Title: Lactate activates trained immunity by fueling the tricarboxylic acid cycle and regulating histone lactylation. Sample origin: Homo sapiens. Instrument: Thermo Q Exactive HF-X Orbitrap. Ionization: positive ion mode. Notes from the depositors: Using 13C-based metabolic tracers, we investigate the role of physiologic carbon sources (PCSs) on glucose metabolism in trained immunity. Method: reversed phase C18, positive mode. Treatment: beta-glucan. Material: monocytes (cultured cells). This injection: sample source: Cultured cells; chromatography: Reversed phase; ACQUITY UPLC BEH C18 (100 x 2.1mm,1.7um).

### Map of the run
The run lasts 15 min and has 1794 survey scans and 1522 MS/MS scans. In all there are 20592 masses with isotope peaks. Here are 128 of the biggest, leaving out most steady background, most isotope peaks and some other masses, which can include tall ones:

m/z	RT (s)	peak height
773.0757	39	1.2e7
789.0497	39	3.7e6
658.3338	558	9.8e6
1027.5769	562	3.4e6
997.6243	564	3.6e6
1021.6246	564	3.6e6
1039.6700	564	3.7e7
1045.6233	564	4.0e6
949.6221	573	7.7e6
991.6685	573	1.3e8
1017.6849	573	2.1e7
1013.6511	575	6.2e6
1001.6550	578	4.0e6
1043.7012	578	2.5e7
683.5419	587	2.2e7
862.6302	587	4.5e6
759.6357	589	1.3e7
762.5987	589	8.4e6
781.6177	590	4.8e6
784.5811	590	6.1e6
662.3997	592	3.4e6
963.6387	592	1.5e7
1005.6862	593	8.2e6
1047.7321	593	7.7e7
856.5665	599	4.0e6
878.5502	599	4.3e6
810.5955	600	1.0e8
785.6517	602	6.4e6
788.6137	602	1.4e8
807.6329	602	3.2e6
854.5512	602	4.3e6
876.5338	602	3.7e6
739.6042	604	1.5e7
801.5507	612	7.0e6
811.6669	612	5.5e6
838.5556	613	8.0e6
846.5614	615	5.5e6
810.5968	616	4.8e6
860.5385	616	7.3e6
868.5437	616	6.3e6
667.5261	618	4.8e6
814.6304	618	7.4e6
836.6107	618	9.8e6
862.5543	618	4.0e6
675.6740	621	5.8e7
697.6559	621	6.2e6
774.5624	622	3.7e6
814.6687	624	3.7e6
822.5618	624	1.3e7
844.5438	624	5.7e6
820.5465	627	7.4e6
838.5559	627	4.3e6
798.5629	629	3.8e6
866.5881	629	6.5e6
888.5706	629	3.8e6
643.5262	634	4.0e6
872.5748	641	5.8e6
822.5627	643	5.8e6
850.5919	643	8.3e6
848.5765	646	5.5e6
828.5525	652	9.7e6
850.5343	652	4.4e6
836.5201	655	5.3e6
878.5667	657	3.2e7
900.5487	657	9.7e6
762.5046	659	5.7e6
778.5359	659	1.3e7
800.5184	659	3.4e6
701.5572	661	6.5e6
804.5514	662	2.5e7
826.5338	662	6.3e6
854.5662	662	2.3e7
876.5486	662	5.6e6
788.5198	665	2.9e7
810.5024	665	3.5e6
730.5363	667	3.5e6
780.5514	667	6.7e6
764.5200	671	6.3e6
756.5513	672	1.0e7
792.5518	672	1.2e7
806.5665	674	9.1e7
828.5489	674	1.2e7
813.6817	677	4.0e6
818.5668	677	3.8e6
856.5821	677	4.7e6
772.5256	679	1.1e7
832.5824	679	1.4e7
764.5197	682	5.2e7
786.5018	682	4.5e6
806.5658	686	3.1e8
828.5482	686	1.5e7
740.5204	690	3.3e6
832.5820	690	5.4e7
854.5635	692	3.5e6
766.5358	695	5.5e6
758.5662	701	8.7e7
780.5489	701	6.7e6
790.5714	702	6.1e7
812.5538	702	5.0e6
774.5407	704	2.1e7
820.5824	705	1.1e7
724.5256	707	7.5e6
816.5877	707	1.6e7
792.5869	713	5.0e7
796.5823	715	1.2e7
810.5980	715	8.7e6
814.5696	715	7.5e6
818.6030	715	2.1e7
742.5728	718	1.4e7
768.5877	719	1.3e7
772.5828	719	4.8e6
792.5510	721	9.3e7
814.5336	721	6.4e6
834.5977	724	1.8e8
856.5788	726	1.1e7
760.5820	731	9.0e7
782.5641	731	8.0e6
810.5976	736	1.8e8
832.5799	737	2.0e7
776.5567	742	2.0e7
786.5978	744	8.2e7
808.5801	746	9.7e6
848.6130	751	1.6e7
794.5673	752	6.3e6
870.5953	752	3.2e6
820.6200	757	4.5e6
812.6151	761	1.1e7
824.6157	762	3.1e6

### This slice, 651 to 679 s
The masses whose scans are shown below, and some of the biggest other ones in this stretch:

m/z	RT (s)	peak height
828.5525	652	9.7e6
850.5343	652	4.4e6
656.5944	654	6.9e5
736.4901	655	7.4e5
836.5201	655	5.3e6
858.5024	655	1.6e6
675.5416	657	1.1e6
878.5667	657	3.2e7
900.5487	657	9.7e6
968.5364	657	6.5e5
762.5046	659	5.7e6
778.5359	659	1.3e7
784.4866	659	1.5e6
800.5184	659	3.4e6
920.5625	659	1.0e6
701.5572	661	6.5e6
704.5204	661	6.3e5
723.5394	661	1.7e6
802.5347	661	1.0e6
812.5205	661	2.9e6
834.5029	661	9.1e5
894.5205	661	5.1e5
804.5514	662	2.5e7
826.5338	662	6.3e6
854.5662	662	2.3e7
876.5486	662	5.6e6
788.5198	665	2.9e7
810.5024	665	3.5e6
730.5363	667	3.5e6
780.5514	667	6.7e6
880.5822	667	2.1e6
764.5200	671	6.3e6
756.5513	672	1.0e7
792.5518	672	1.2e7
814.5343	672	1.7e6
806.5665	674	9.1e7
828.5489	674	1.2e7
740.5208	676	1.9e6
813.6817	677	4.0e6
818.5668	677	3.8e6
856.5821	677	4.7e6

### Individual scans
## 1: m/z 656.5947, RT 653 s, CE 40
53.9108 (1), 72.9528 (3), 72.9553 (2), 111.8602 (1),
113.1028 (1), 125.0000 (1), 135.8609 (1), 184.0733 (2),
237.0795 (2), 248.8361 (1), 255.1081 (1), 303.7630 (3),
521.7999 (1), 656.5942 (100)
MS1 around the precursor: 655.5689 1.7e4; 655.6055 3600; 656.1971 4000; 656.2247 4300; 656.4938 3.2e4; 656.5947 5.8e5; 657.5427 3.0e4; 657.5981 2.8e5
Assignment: Likely inorganic or metal-containing ion.

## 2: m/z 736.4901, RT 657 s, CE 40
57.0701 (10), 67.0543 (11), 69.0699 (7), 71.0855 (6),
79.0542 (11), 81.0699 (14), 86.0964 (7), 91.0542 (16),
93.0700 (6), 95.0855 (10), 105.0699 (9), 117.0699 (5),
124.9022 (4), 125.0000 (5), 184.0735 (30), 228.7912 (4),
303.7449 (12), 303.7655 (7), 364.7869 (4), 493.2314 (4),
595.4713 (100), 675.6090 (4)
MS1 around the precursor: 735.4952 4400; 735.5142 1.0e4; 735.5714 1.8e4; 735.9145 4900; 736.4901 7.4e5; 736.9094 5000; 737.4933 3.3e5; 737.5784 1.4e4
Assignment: The ion is C41H71NO8P+. Class: Glycerophospholipids.
Peak formulas, by exact mass: 57.0701 = C4H9+; 67.0543 = C5H7+; 69.0699 = C5H9+; 71.0855 = C5H11+; 79.0542 = C6H7+; 81.0699 = C6H9+; 86.0964 = C5H12N+; 91.0542 = C7H7+; 93.0700 = C7H9+; 95.0855 = C7H11+; 105.0699 = C8H9+; 117.0699 = C9H9+; 595.4713 = C39H63O4+

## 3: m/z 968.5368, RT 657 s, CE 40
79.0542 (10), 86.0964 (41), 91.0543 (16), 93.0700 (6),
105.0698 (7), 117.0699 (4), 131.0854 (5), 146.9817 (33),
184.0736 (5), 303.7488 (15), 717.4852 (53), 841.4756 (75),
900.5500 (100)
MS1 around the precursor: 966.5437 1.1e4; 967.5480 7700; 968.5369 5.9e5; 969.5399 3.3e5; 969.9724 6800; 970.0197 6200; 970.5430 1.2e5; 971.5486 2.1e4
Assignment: Fragments with one fitting formula: 131.0854 C10H11+, 105.0698 C8H9+, 93.0700 C7H9+, 91.0543 C7H7+, 86.0964 C5H12N+, 79.0542 C6H7+. Commonly read as 91.0543 (benzyl or tropylium), though other structures fit. Formula: undetermined. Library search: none.

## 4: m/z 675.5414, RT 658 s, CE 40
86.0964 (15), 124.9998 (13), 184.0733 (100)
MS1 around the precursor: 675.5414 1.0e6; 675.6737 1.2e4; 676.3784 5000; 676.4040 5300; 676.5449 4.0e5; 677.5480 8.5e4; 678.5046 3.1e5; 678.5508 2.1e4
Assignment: Lipid: SM 32:1;O2 (C37H75N2O6P, [M+H]+). Sum composition; the individual chains are not resolved.
Peak formulas, by exact mass: 86.0964 = C5H12N+

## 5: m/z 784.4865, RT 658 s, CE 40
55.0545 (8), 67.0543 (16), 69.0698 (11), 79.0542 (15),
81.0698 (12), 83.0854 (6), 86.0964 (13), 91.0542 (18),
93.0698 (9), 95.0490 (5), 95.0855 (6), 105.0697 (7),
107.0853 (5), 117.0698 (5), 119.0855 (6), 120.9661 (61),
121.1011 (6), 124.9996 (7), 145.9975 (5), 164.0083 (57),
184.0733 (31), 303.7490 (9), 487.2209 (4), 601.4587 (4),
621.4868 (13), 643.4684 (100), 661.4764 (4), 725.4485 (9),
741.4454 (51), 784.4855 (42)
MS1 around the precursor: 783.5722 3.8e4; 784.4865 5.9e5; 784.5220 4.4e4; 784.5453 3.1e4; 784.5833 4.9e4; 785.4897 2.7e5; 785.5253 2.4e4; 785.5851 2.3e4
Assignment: Tentative composition C43H72NNaO8P+. Class: Glycerophospholipids.
Peak formulas, by exact mass: 55.0545 = C4H7+; 67.0543 = C5H7+; 69.0698 = C5H9+; 79.0542 = C6H7+; 81.0698 = C6H9+; 83.0854 = C6H11+; 86.0964 = C5H12N+; 91.0542 = C7H7+; 93.0698 = C7H9+; 95.0490 = C6H7O+; 95.0855 = C7H11+; 105.0697 = C8H9+; 107.0853 = C8H11+; 117.0698 = C9H9+; 119.0855 = C9H11+; 121.1011 = C9H13+; 145.9975 = C2H6NNaO3P+; 164.0083 = C2H8NNaO4P+; 487.2209 = C25H37NaO6P+; 643.4684 = C41H64NaO4+; 725.4485 = C41H67NaO7P+ (C2H5NO lost); 741.4454 = C41H67NaO8P+ (C2H5N lost); 784.4855 = C43H72NNaO8P+ precursor

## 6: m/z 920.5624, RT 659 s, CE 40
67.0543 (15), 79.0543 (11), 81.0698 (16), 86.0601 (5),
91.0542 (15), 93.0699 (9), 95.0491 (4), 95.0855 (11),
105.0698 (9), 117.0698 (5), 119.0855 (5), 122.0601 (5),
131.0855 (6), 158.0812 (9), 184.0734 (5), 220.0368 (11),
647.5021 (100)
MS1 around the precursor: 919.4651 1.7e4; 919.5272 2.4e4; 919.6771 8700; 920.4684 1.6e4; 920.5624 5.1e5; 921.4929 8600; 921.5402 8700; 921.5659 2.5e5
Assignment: Fragments with one fitting formula: 158.0812 C7H12NO3+, 131.0855 C10H11+, 119.0855 C9H11+, 117.0698 C9H9+, 105.0698 C8H9+, 95.0855 C7H11+, 93.0699 C7H9+, 91.0542 C7H7+, 81.0698 C6H9+, 79.0543 C6H7+, 67.0543 C5H7+. Formula: undetermined. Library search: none.

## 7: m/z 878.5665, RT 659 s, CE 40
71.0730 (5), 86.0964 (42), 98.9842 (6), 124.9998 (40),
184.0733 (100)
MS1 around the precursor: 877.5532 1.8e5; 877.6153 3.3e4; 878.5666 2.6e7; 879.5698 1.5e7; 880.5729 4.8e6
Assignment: [M+H]+ of PC 44:12, C52H80NO8P (rule-based lipid annotation).
Peak formulas, by exact mass: 86.0964 = C5H12N+; 98.9842 = H4O4P+

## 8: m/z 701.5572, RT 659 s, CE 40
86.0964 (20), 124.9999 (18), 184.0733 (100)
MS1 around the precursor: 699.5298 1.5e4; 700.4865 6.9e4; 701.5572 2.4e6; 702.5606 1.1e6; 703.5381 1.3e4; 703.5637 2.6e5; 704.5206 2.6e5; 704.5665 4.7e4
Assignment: Level 3: SM 34:2;O2 | C39H77N2O6P | [M+H]+. Only the total of carbons and double bonds is known.
Peak formulas, by exact mass: 86.0964 = C5H12N+

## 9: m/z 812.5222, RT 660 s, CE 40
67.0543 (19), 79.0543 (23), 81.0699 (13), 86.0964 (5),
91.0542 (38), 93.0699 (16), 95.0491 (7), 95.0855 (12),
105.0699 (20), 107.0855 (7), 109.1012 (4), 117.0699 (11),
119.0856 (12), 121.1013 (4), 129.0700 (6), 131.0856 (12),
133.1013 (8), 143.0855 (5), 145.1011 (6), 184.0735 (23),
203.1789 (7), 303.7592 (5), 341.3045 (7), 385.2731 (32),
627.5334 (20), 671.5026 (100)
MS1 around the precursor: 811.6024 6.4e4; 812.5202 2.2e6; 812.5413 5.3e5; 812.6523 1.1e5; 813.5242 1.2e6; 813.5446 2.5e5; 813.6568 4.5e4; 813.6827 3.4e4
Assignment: The ion is C47H75NO8P+. Class: Glycerophospholipids.
Peak formulas, by exact mass: 67.0543 = C5H7+; 79.0543 = C6H7+; 81.0699 = C6H9+; 86.0964 = C5H12N+; 91.0542 = C7H7+; 93.0699 = C7H9+; 95.0491 = C6H7O+; 95.0855 = C7H11+; 105.0699 = C8H9+; 107.0855 = C8H11+; 109.1012 = C8H13+; 117.0699 = C9H9+; 119.0856 = C9H11+; 121.1013 = C9H13+; 129.0700 = C10H9+; 131.0856 = C10H11+; 133.1013 = C10H13+; 143.0855 = C11H11+; 145.1011 = C11H13+; 203.1789 = C15H23+; 341.3045 = C21H41O3+; 627.5334 = C41H71O4+; 671.5026 = C45H67O4+

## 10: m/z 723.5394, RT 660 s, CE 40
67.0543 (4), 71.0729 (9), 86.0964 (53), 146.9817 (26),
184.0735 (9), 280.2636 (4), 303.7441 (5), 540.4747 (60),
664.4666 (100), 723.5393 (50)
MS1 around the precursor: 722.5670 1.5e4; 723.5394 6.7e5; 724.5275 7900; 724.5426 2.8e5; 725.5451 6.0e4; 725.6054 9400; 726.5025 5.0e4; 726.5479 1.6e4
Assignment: Appears at about the same time as scan 8, and together they fit one molecule, C39H77N2O6P, as [M+H]+ there and [M+Na]+ here. So this ion is probably C39H77N2NaO6P+.
Peak formulas, by exact mass: 67.0543 = C5H7+; 86.0964 = C5H12N+; 146.9817 = C2H5NaO4P+; 280.2636 = C18H34NO+; 664.4666 = C36H68NNaO6P+ (C3H9N lost); 723.5393 = C39H77N2NaO6P+ precursor

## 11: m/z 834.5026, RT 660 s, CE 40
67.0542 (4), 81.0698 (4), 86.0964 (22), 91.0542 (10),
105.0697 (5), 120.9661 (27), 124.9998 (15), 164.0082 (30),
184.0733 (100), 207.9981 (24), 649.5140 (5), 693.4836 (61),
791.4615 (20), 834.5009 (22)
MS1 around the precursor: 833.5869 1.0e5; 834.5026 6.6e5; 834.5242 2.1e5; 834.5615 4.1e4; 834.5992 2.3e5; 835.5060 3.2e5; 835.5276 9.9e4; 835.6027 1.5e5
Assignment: Tentative composition C47H74NNaO8P+.
Peak formulas, by exact mass: 67.0542 = C5H7+; 81.0698 = C6H9+; 86.0964 = C5H12N+; 91.0542 = C7H7+; 105.0697 = C8H9+; 164.0082 = C2H8NNaO4P+; 207.9981 = C3H8NNaO6P+; 791.4615 = C45H69NaO8P+ (C2H5N lost); 834.5009 = C47H74NNaO8P+ precursor

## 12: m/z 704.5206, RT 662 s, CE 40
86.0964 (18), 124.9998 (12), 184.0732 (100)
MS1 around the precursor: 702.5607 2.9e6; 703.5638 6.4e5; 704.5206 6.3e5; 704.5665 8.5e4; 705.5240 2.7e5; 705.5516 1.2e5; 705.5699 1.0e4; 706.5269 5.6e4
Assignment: Level 3: PC 30:1 | C38H74NO8P | [M+H]+. Sum composition; the individual chains are not resolved.
Peak formulas, by exact mass: 86.0964 = C5H12N+

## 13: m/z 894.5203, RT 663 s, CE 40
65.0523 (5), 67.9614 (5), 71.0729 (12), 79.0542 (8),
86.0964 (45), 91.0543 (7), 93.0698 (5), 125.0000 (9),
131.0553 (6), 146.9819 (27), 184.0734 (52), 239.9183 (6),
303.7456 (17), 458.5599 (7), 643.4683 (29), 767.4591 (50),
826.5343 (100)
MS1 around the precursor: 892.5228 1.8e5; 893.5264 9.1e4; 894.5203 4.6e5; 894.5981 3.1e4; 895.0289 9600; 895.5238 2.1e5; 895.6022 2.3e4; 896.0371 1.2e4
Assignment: Fragments with one fitting formula: 93.0698 C7H9+, 91.0543 C7H7+, 86.0964 C5H12N+, 79.0542 C6H7+. Formula: undetermined. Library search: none.

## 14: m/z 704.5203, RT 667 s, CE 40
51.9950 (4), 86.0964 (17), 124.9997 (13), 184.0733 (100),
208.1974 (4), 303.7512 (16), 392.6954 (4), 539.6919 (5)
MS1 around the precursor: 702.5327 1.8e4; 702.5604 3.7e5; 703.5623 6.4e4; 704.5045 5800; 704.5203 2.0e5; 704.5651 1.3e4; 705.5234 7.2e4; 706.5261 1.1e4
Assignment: Fragments are those of a phosphatidylcholine. Mass fits PC 30:1, C38H74NO8P, as [M+H]+.
Peak formulas, by exact mass: 86.0964 = C5H12N+

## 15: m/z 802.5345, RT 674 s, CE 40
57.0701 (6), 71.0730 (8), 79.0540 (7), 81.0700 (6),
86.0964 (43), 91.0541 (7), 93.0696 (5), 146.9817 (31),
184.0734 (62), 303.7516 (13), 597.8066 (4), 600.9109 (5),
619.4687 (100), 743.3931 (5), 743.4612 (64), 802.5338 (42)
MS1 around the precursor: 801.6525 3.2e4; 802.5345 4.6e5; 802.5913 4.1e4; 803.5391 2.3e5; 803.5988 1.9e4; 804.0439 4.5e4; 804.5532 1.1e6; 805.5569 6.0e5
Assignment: The ion is C44H78NNaO8P+.
Peak formulas, by exact mass: 57.0701 = C4H9+; 79.0540 = C6H7+; 81.0700 = C6H9+; 86.0964 = C5H12N+; 91.0541 = C7H7+; 93.0696 = C7H9+; 146.9817 = C2H5NaO4P+; 743.4612 = C41H69NaO8P+ (C3H9N lost); 802.5338 = C44H78NNaO8P+ precursor

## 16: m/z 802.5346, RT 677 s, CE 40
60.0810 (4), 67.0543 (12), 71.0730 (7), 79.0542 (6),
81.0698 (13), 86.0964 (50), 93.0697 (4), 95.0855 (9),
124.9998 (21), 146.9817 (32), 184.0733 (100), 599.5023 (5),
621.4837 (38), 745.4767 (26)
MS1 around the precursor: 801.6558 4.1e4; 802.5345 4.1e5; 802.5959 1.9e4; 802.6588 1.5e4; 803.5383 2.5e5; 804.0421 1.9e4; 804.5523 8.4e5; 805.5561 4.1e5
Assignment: The ion is C44H78NNaO8P+. Class: Glycerophospholipids.
Peak formulas, by exact mass: 60.0810 = C3H10N+; 67.0543 = C5H7+; 79.0542 = C6H7+; 81.0698 = C6H9+; 86.0964 = C5H12N+; 93.0697 = C7H9+; 95.0855 = C7H11+; 146.9817 = C2H5NaO4P+; 745.4767 = C41H71NaO8P+ (C3H7N lost)

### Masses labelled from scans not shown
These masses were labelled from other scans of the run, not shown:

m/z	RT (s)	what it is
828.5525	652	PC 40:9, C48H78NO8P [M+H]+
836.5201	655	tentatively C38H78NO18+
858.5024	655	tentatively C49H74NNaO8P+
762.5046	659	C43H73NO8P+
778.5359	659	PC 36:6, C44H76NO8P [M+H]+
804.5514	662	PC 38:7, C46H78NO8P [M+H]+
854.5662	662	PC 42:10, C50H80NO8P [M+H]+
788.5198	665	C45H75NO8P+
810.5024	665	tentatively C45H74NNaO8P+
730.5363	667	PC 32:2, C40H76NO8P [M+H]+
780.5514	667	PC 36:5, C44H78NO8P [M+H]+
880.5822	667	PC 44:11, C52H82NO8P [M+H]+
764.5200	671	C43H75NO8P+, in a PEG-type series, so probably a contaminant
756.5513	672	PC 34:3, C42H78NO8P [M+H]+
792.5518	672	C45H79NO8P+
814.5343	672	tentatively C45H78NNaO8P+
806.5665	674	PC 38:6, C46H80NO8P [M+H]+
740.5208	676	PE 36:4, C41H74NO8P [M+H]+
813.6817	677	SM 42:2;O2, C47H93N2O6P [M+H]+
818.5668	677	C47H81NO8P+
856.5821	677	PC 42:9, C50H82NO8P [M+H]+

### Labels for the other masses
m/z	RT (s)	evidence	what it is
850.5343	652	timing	probably [M+Na]+ of the molecule that gives 828.5525 (PC 40:9)
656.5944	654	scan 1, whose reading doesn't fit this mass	unlabelled
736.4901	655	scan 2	C41H71NO8P+
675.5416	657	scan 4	SM 32:1;O2, C37H75N2O6P [M+H]+
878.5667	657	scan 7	PC 44:12, C52H80NO8P [M+H]+
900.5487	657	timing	probably [M+Na]+ of the molecule that gives 878.5667 (PC 44:12)
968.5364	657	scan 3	unlabelled
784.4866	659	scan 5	tentatively C43H72NNaO8P+
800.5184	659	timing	probably [M+Na]+ of the molecule that gives 778.5359 (PC 36:6)
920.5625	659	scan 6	unlabelled
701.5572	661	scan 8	SM 34:2;O2, C39H77N2O6P [M+H]+
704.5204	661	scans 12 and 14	PC 30:1, C38H74NO8P [M+H]+
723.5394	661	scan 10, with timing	probably [M+Na]+ of the molecule that gives 701.5572 (SM 34:2;O2)
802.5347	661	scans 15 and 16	C44H78NNaO8P+
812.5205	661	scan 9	C47H75NO8P+
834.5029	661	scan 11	tentatively C47H74NNaO8P+
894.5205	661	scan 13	unlabelled
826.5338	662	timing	probably [M+Na]+ of the molecule that gives 804.5514 (PC 38:7)
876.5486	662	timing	probably [M+Na]+ of the molecule that gives 854.5662 (PC 42:10)
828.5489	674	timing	probably [M+Na]+ of the molecule that gives 806.5665 (PC 38:6)

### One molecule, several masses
- At 652 s, 2 masses probably come from one molecule, PC 40:9 (C48H78NO8P): 828.5525 [M+H]+ and 850.5343 [M+Na]+.
- At 657 s, 2 masses probably come from one molecule, PC 44:12 (C52H80NO8P): 878.5667 [M+H]+ and 900.5487 [M+Na]+.
- At 659 s, 2 masses probably come from one molecule, PC 36:6 (C44H76NO8P): 778.5359 [M+H]+ and 800.5184 [M+Na]+.
- At 661 s, 2 masses probably come from one molecule, SM 34:2;O2 (C39H77N2O6P): 701.5572 [M+H]+ and 723.5394 [M+Na]+.
- At 662 s, 2 masses probably come from one molecule, PC 38:7 (C46H78NO8P): 804.5514 [M+H]+ and 826.5338 [M+Na]+.
- At 662 s, 2 masses probably come from one molecule, PC 42:10 (C50H80NO8P): 854.5662 [M+H]+ and 876.5486 [M+Na]+.
- At 674 s, 2 masses probably come from one molecule, PC 38:6 (C46H80NO8P): 806.5665 [M+H]+ and 828.5489 [M+Na]+.